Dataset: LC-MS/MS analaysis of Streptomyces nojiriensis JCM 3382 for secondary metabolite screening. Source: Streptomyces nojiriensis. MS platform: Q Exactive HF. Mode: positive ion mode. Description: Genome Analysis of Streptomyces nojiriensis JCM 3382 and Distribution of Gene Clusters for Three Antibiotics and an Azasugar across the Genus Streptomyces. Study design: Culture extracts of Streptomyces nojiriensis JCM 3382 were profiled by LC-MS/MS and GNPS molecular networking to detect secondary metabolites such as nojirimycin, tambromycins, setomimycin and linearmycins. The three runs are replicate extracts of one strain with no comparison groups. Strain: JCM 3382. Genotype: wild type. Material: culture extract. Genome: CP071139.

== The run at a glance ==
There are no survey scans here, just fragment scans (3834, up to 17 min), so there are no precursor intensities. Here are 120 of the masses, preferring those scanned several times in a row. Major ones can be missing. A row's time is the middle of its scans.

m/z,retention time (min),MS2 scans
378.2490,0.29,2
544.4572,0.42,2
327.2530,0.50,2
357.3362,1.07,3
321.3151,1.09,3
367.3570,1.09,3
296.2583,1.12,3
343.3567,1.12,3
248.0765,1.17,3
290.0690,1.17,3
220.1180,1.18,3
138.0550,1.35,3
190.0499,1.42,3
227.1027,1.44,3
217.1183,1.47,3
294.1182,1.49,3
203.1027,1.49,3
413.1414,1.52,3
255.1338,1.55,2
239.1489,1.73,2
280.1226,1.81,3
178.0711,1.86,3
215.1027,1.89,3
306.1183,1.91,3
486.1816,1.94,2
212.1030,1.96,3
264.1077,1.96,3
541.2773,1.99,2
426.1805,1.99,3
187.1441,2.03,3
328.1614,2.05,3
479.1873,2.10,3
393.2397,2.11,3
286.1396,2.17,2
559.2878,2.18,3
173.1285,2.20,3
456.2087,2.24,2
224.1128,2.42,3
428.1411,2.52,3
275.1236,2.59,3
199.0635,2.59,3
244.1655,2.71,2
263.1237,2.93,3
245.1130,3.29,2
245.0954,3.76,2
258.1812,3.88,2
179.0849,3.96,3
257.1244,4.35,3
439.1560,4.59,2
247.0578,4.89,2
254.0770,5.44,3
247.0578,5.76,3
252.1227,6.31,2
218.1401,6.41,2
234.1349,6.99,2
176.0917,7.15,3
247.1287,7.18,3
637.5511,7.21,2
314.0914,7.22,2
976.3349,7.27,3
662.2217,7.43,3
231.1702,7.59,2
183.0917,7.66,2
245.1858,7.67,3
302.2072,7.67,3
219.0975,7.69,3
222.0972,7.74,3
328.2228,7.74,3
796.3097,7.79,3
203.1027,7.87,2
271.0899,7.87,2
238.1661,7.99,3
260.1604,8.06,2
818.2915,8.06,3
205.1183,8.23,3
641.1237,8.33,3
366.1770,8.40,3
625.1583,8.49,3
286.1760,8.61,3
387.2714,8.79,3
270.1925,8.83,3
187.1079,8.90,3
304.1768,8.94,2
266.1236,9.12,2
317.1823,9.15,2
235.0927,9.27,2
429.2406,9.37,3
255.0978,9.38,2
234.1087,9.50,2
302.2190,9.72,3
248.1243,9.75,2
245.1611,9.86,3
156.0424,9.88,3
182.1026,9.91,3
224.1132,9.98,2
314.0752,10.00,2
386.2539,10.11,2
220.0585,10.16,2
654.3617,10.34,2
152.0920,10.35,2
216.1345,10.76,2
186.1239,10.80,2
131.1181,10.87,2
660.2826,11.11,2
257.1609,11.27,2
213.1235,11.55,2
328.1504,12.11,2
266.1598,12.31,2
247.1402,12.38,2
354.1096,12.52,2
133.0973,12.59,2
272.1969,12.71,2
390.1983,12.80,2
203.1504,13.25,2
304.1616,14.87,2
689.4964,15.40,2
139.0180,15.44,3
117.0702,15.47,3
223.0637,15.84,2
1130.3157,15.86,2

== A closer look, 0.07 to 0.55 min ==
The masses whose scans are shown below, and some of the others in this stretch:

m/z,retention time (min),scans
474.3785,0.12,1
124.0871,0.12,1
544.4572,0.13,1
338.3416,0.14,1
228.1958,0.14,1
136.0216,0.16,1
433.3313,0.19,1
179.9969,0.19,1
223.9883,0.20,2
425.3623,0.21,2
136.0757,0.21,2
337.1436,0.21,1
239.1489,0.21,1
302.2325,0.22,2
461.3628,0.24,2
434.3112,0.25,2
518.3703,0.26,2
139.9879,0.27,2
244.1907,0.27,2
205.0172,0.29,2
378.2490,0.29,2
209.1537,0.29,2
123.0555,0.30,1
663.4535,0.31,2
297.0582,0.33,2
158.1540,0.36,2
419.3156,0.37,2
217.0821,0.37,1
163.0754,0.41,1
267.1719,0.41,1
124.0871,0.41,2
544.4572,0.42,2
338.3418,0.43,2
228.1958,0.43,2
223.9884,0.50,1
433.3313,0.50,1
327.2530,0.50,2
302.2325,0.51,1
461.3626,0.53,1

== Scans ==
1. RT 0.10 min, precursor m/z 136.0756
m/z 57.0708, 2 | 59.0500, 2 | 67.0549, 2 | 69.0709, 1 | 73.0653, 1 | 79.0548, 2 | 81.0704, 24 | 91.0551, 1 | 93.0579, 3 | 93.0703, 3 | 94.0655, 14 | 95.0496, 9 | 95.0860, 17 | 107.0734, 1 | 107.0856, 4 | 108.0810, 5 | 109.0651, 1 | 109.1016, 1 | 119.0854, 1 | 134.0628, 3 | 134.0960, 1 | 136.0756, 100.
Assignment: Ion formula C8H10NO+; adduct and structure open.
Peak formulas, by exact mass:
59.0500: C3H7O+
67.0549: C5H7+
79.0548: C6H7+
81.0704: C6H9+
91.0551: C7H7+
93.0579: C6H7N+•
93.0703: C7H9+
94.0655: C6H8N+
95.0496: C6H7O+
108.0810: C7H10N+
109.0651: C7H9O+
136.0756: precursor

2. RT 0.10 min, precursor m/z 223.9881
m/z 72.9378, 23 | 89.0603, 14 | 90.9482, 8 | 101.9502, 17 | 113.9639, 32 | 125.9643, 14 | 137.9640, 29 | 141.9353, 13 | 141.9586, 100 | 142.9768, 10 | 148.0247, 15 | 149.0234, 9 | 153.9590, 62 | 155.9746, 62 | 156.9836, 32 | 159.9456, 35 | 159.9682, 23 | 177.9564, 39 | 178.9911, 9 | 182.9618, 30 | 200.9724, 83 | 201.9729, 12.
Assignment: Reads as inorganic or metal-containing ion.

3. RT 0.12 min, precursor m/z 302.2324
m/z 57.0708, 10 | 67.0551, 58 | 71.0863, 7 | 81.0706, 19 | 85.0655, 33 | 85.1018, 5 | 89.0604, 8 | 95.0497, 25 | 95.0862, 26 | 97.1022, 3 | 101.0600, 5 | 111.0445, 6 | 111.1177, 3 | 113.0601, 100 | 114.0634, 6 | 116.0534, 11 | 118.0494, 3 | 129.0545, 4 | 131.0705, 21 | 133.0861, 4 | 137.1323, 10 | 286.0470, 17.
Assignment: C16H32NO4+; most likely C16H28O4 as [M+NH4]+. No structure assigned.
Peak formulas, by exact mass:
57.0708: C4H9+
67.0551: C5H7+
71.0863: C5H11+
81.0706: C6H9+
85.0655: C5H9O+
85.1018: C6H13+
95.0497: C6H7O+
95.0862: C7H11+
101.0600: C5H9O2+
111.0445: C6H7O2+
113.0601: C6H9O2+
131.0705: C6H11O3+
137.1323: C10H17+

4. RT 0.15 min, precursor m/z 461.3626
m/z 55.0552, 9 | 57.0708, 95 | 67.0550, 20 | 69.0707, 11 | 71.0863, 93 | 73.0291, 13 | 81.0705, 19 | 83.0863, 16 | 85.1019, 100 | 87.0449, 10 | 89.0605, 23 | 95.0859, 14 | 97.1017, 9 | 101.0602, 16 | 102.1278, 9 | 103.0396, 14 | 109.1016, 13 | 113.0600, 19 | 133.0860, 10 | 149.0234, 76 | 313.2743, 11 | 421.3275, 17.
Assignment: C29H49O4+; most likely C29H48O4 as [M+H]+. No structure assigned.
Peak formulas, by exact mass:
55.0552: C4H7+
57.0708: C4H9+
67.0550: C5H7+
69.0707: C5H9+
71.0863: C5H11+
73.0291: C3H5O2+
81.0705: C6H9+
83.0863: C6H11+
85.1019: C6H13+
87.0449: C4H7O2+
95.0859: C7H11+
97.1017: C7H13+
101.0602: C5H9O2+
103.0396: C4H7O3+
109.1016: C8H13+
113.0600: C6H9O2+
149.0234: C8H5O3+
313.2743: C19H37O3+

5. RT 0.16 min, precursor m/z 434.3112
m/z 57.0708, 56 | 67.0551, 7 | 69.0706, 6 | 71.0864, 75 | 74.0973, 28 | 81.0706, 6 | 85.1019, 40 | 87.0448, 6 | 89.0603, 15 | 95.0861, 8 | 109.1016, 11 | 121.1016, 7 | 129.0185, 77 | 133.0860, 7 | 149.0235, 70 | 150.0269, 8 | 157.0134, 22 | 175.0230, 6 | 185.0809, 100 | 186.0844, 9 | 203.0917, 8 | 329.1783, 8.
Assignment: Ion formula C22H44NO7+; adduct and structure open.
Peak formulas, by exact mass:
57.0708: C4H9+
67.0551: C5H7+
69.0706: C5H9+
71.0864: C5H11+
81.0706: C6H9+
85.1019: C6H13+
87.0448: C4H7O2+
89.0603: C4H9O2+
95.0861: C7H11+
109.1016: C8H13+
121.1016: C9H13+
129.0185: C5H5O4+
133.0860: C6H13O3+
149.0235: C8H5O3+
157.0134: C6H5O5+
185.0809: C9H13O4+
203.0917: C9H15O5+

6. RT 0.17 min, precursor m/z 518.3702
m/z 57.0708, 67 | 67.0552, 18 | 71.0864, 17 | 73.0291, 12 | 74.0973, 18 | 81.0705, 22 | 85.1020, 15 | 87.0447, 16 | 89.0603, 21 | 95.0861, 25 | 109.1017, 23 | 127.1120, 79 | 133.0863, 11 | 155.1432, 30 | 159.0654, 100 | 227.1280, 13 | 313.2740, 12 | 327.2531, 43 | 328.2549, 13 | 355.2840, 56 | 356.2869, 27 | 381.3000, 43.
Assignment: Fragments with one fitting formula: 159.0654 C7H11O4+, 155.1432 C10H19O+, 133.0863 C6H13O3+, 127.1120 C8H15O+, 109.1017 C8H13+, 95.0861 C7H11+, 89.0603 C4H9O2+, 87.0447 C4H7O2+, 81.0705 C6H9+. Possible markers: 89.0603 (polyethylene glycol unit).

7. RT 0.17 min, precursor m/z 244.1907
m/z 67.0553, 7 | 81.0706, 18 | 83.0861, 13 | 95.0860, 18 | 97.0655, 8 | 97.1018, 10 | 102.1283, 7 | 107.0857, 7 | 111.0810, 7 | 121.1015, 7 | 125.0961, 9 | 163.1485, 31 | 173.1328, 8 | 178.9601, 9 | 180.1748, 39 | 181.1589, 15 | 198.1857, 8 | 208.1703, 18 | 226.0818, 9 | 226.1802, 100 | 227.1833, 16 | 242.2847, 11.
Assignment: C13H26NO3+; most likely C13H25NO3 as [M+H]+. No structure assigned.
Peak formulas, by exact mass:
67.0553: C5H7+
81.0706: C6H9+
83.0861: C6H11+
95.0860: C7H11+
97.0655: C6H9O+
97.1018: C7H13+
102.1283: C6H16N+
107.0857: C8H11+
111.0810: C7H11O+
121.1015: C9H13+
125.0961: C8H13O+
163.1485: C12H19+
173.1328: C13H17+
180.1748: C12H22N+
181.1589: C12H21O+
198.1857: C12H24NO+
208.1703: C13H22NO+
226.1802: C13H24NO2+
Structure candidates for C13H25NO3 [M+H]+, most likely first:
0.21 13-amino-13-oxotridecanoic acid, NC(=O)CCCCCCCCCCCC(=O)O (in silico)
0.79 none of these

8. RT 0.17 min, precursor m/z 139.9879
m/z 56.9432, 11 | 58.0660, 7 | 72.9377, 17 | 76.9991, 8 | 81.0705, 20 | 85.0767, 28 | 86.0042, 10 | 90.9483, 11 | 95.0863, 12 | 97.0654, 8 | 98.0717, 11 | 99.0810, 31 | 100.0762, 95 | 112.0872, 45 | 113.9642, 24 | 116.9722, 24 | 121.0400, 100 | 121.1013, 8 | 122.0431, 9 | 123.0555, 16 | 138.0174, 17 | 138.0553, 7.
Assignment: Unassigned.

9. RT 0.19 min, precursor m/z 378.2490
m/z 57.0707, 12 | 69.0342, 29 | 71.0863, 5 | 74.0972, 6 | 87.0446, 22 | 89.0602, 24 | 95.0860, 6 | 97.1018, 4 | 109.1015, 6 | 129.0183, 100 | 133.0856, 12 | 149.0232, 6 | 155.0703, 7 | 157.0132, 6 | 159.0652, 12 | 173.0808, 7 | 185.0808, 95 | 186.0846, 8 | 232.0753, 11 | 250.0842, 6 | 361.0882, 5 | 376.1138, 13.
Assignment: Tentatively Tributyl citrate, CCCCOC(=O)CC(O)(CC(=O)OCCCC)C(=O)OCCCC or a related isomer (C18H32O7, [M+NH4]+). This scan alone may not settle the call.
Peak formulas, by exact mass:
57.0707: C4H9+
69.0342: C4H5O+
71.0863: C5H11+
87.0446: C4H7O2+
89.0602: C4H9O2+
95.0860: C7H11+
109.1015: C8H13+
129.0183: C5H5O4+
133.0856: C6H13O3+
149.0232: C8H5O3+
155.0703: C8H11O3+
157.0132: C6H5O5+
159.0652: C7H11O4+
173.0808: C8H13O4+
185.0808: C9H13O4+
Structure candidates for C18H32O7 [M+NH4]+, most likely first:
0.47 Tributyl citrate, CCCCOC(=O)CC(O)(CC(=O)OCCCC)C(=O)OCCCC
0.11 tris(2-methylpropyl) 2-hydroxypropane-1,2,3-tricarboxylate, CC(C)COC(=O)CC(O)(CC(=O)OCC(C)C)C(=O)OCC(C)C
0.10 dibutyl 2-(1-butylperoxyethenyl)-2-hydroxybutanedioate, C=C(OOCCCC)C(O)(CC(=O)OCCCC)C(=O)OCCCC
0.04 CCCCCCCCOC(=O)CC(O)(CC(=O)OCCCC)C(=O)O
0.03 tributyl 1-hydroxypropane-1,2,3-tricarboxylate, CCCCOC(=O)CC(C(=O)OCCCC)C(O)C(=O)OCCCC
0.25 none of these

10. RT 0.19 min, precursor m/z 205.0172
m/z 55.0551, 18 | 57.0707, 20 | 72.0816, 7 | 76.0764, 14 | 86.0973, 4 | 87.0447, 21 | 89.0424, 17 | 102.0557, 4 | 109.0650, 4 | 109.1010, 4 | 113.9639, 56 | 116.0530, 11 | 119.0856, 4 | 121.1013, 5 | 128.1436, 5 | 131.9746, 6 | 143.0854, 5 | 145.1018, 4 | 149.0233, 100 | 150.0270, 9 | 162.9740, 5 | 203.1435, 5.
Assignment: Fragments with one fitting formula: 87.0447 C4H7O2+.

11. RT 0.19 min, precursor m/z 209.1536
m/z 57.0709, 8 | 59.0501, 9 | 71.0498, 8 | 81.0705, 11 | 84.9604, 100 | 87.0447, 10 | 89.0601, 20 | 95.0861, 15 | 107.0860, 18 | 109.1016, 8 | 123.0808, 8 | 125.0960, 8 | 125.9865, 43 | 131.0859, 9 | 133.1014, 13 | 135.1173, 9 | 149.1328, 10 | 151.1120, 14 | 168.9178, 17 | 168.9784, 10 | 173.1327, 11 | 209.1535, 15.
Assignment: Ion formula C13H21O2+; adduct and structure open. Some main peaks are unassigned, so the spectrum may be mixed.

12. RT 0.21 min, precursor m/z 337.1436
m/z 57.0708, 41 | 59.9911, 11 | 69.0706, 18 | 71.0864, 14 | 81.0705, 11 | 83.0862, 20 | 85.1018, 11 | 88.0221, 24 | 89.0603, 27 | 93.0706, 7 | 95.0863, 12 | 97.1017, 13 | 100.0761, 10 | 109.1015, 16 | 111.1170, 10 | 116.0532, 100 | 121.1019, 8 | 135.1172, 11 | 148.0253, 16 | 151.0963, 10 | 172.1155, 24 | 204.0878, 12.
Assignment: Fragments with one fitting formula: 135.1172 C10H15+, 121.1019 C9H13+, 111.1170 C8H15+, 109.1015 C8H13+, 100.0761 C5H10NO+, 97.1017 C7H13+, 93.0706 C7H9+, 89.0603 C4H9O2+, 85.1018 C6H13+, 83.0862 C6H11+, 81.0705 C6H9+. Possible markers: 89.0603 (polyethylene glycol unit).

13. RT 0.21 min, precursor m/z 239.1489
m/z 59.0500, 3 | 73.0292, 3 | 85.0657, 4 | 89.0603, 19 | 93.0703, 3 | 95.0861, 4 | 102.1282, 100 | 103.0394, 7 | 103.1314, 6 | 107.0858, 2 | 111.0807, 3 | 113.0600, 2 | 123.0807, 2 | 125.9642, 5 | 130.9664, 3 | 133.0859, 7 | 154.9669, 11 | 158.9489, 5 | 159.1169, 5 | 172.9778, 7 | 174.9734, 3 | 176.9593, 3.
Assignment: Tentative composition C10H23O6+. This spectrum alone may not be enough to confirm it. Some main peaks are unassigned, so the spectrum may be mixed.

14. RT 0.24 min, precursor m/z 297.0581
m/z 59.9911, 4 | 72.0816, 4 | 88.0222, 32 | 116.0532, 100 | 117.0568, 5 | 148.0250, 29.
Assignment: Tentative composition C9H17N2O5S2+.
Peak formulas, by exact mass:
59.9911: CH2NS+
88.0222: C3H6NS+
116.0532: C5H10NS+

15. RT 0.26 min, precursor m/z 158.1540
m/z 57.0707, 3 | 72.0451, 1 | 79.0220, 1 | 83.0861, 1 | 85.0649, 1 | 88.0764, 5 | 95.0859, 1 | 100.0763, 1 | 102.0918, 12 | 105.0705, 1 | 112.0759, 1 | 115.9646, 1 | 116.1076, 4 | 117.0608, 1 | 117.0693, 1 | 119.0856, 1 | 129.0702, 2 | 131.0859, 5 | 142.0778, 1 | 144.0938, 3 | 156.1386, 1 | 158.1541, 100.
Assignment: Ion formula C9H20NO+; adduct and structure open.
Peak formulas, by exact mass:
57.0707: C4H9+
72.0451: C3H6NO+
83.0861: C6H11+
85.0649: C5H9O+
88.0764: C4H10NO+
95.0859: C7H11+
100.0763: C5H10NO+
102.0918: C5H12NO+
116.1076: C6H14NO+
158.1541: precursor
Structure candidates for C9H19NO [M+H]+, most likely first:
0.11 N-ethyl-5-methylhexanamide, CCNC(=O)CCCC(C)C
0.89 none of these

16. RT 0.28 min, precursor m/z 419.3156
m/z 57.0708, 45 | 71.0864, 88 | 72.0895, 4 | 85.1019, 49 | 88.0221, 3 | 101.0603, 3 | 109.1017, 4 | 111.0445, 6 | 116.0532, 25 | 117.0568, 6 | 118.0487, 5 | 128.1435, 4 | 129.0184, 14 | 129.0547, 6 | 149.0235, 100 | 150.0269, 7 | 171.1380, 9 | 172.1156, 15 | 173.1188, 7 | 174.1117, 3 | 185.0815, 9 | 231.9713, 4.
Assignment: C26H43O4+; most likely C26H42O4 as [M+H]+. No structure assigned.
Peak formulas, by exact mass:
57.0708: C4H9+
71.0864: C5H11+
85.1019: C6H13+
111.0445: C6H7O2+
129.0184: C5H5O4+
129.0547: C6H9O3+
149.0235: C8H5O3+
171.1380: C10H19O2+
185.0815: C9H13O4+

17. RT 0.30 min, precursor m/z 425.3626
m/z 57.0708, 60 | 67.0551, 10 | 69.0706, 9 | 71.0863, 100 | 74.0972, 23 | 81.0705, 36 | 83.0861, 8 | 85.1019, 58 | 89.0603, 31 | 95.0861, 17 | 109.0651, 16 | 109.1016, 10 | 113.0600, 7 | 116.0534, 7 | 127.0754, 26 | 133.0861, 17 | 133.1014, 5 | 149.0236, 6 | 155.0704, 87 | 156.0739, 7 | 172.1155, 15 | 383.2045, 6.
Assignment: C26H49O4+; most likely C26H48O4 as [M+H]+. No structure assigned.
Peak formulas, by exact mass:
57.0708: C4H9+
67.0551: C5H7+
69.0706: C5H9+
71.0863: C5H11+
81.0705: C6H9+
83.0861: C6H11+
85.1019: C6H13+
95.0861: C7H11+
109.0651: C7H9O+
109.1016: C8H13+
113.0600: C6H9O2+
127.0754: C7H11O2+
133.1014: C10H13+
155.0704: C8H11O3+
Structure candidates for C26H48O4 [M+H]+, most likely first:
0.19 DINCH, CC(C)CCCCCCOC(=O)C1CCCCC1C(=O)OCCCCCCC(C)C
0.10 CC(C)CCCCCCCCCCCCCCCOC(=O)C1CCCCC1C(=O)O
0.71 none of these

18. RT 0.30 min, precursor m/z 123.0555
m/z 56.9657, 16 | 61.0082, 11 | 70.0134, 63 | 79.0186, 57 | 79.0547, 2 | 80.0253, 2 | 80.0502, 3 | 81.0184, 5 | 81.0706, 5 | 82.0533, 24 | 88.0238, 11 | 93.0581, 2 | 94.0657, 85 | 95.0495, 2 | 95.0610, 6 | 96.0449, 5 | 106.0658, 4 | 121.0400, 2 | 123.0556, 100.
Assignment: Tentative composition C6H7N2O+.

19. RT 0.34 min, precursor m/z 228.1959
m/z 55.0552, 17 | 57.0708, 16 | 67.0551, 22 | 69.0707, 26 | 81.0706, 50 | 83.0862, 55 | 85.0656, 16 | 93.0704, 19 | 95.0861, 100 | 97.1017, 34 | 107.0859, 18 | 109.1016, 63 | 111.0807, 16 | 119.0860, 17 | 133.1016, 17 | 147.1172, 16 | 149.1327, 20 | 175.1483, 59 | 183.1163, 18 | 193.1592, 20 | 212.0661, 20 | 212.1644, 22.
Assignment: Ion formula C13H26NO2+; adduct and structure open. Class: Fatty Acyls.
Peak formulas, by exact mass:
55.0552: C4H7+
57.0708: C4H9+
67.0551: C5H7+
69.0707: C5H9+
81.0706: C6H9+
83.0862: C6H11+
85.0656: C5H9O+
93.0704: C7H9+
95.0861: C7H11+
97.1017: C7H13+
107.0859: C8H11+
109.1016: C8H13+
111.0807: C7H11O+
119.0860: C9H11+
133.1016: C10H13+
147.1172: C11H15+
149.1327: C11H17+
175.1483: C13H19+
193.1592: C13H21O+
212.1644: C12H22NO2+

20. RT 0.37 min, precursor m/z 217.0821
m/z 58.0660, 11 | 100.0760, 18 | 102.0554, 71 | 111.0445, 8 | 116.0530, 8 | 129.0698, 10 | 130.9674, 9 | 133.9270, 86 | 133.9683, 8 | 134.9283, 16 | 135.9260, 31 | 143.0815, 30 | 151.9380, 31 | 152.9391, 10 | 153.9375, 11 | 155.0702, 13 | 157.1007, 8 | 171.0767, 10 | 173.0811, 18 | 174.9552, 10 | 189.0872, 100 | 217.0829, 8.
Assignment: C8H13N2O5+; most likely C8H12N2O5 as [M+H]+. No structure assigned.
Peak formulas, by exact mass:
58.0660: C3H8N+
100.0760: C5H10NO+
102.0554: C4H8NO2+
111.0445: C6H7O2+
143.0815: C6H11N2O2+
171.0767: C7H11N2O3+
189.0872: C7H13N2O4+
217.0829: precursor
Structure candidates, most likely first:
0.14 2-[4-(carboxymethyl)-3-oxopiperazin-1-yl]acetic acid, O=C(O)CN1CCN(CC(=O)O)C(=O)C1 as [M+H]+
0.11 Ethylenediaminetriacetic acid, O=C(O)CNCCN(CC(=O)O)CC(=O)O as [M+H-H2O]+
0.75 none of these

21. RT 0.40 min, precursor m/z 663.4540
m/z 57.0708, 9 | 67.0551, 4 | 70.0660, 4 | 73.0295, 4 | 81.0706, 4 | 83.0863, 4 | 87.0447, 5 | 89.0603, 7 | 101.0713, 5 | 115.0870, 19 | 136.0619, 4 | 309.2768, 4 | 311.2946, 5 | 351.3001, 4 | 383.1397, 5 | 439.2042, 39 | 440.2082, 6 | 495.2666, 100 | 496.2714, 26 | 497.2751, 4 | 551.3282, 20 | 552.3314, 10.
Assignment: [M+H]+ of C42H63O4P, probably Tris(2,4-di-tert-butylphenyl)phosphate, CC(C)(C)c1ccc(OP(=O)(Oc2ccc(C(C)(C)C)cc2C(C)(C)C)Oc2ccc(C(C)(C)C)cc2C(C)(C)C)c(C(C)(C)C)c1.
Peak formulas, by exact mass:
57.0708: C4H9+ from *C(C)(C)C
81.0706: C6H9+
439.2042: C26H32O4P+
495.2666: C30H40O4P+
Structure candidates for C42H63O4P [M+H]+, most likely first:
0.78 Tris(2,4-di-tert-butylphenyl)phosphate, CC(C)(C)c1ccc(OP(=O)(Oc2ccc(C(C)(C)C)cc2C(C)(C)C)Oc2ccc(C(C)(C)C)cc2C(C)(C)C)c(C(C)(C)C)c1
0.22 none of these

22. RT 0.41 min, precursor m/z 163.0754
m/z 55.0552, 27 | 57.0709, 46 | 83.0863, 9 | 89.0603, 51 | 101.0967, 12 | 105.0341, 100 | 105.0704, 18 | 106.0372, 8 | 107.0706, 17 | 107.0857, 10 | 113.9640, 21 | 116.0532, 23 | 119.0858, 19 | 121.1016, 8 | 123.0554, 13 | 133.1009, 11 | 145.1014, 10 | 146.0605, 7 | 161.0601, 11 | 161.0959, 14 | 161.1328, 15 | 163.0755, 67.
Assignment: C10H11O2+; most likely C10H10O2 as [M+H]+. No structure assigned.

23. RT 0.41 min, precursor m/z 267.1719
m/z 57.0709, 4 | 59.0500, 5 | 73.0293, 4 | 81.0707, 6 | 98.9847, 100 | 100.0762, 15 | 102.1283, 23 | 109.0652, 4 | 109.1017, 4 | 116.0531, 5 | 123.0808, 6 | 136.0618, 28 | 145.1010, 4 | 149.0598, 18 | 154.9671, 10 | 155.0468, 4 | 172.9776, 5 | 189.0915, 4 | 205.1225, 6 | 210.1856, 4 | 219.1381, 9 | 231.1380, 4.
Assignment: C12H28O4P+; most likely C12H27O4P as [M+H]+. No structure assigned.
Peak formulas, by exact mass:
59.0500: C3H7O+
81.0707: C6H9+
98.9847: H4O4P+
109.0652: C7H9O+
123.0808: C8H11O+
145.1010: C11H13+
155.0468: C4H12O4P+
Structure candidates for C12H27O4P [M+H]+, most likely first:
0.26 Tributyl phosphate, CCCCOP(=O)(OCCCC)OCCCC
0.04 Triisobutyl phosphate, CC(C)COP(=O)(OCC(C)C)OCC(C)C
0.70 none of these

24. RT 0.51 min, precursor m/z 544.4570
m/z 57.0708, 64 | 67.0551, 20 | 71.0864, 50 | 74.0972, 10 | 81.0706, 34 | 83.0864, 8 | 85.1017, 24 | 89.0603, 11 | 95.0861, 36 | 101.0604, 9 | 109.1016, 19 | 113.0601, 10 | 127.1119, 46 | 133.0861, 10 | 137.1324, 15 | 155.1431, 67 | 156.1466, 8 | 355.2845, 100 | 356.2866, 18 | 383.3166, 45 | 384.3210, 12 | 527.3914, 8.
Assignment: C31H62NO6+; most likely C31H58O6 as [M+NH4]+. No structure assigned.
Peak formulas, by exact mass:
57.0708: C4H9+
67.0551: C5H7+
71.0864: C5H11+
81.0706: C6H9+
83.0864: C6H11+
85.1017: C6H13+
95.0861: C7H11+
101.0604: C5H9O2+
109.1016: C8H13+
113.0601: C6H9O2+
127.1119: C8H15O+
137.1324: C10H17+
155.1431: C10H19O+
355.2845: C21H39O4+
383.3166: C23H43O4+

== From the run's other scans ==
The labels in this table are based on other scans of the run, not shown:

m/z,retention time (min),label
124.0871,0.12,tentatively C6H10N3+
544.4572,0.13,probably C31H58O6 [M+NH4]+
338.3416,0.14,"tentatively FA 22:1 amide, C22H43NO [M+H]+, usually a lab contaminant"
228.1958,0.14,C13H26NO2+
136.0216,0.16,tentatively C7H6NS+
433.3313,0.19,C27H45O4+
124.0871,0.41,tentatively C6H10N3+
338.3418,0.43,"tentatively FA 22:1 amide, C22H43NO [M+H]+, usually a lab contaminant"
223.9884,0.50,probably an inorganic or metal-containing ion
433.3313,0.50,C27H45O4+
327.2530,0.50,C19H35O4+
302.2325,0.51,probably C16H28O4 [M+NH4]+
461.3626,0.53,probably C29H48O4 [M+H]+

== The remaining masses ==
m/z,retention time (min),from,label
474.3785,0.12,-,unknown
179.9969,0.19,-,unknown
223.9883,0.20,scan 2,probably an inorganic or metal-containing ion
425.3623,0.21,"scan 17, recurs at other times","probably C26H48O4 [M+H]+ (perhaps background, or a peak's tail)"
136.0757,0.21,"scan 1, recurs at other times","C8H10NO+ (perhaps background, or a peak's tail)"
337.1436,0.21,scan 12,unknown
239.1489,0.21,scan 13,tentatively C10H23O6+ (the spectrum may be mixed)
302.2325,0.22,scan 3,probably C16H28O4 [M+NH4]+
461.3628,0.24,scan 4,probably C29H48O4 [M+H]+
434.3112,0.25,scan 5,C22H44NO7+
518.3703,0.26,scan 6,unknown
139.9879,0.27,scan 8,unknown
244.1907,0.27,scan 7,probably C13H25NO3 [M+H]+
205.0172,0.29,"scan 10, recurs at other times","unknown (perhaps background, or a peak's tail)"
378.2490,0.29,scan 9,"tentatively Tributyl citrate or an isomer, C18H32O7 [M+NH4]+, usually a lab contaminant"
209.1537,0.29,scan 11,probably C13H21O2+ (the spectrum may be mixed)
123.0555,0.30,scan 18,tentatively C6H7N2O+
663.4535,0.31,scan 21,"likely Tris(2,4-di-tert-butylphenyl)phosphate, C42H63O4P [M+H]+, usually a lab contaminant"
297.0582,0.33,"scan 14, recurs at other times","tentatively C9H17N2O5S2+ (perhaps background, or a peak's tail)"
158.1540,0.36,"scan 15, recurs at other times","C9H20NO+ (perhaps background, or a peak's tail)"
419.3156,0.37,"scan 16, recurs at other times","probably C26H42O4 [M+H]+ (perhaps background, or a peak's tail)"
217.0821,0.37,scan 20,probably C8H12N2O5 [M+H]+
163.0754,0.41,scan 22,probably C10H10O2 [M+H]+
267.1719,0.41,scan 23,probably C12H27O4P [M+H]+
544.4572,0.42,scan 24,probably C31H58O6 [M+NH4]+
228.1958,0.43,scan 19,C13H26NO2+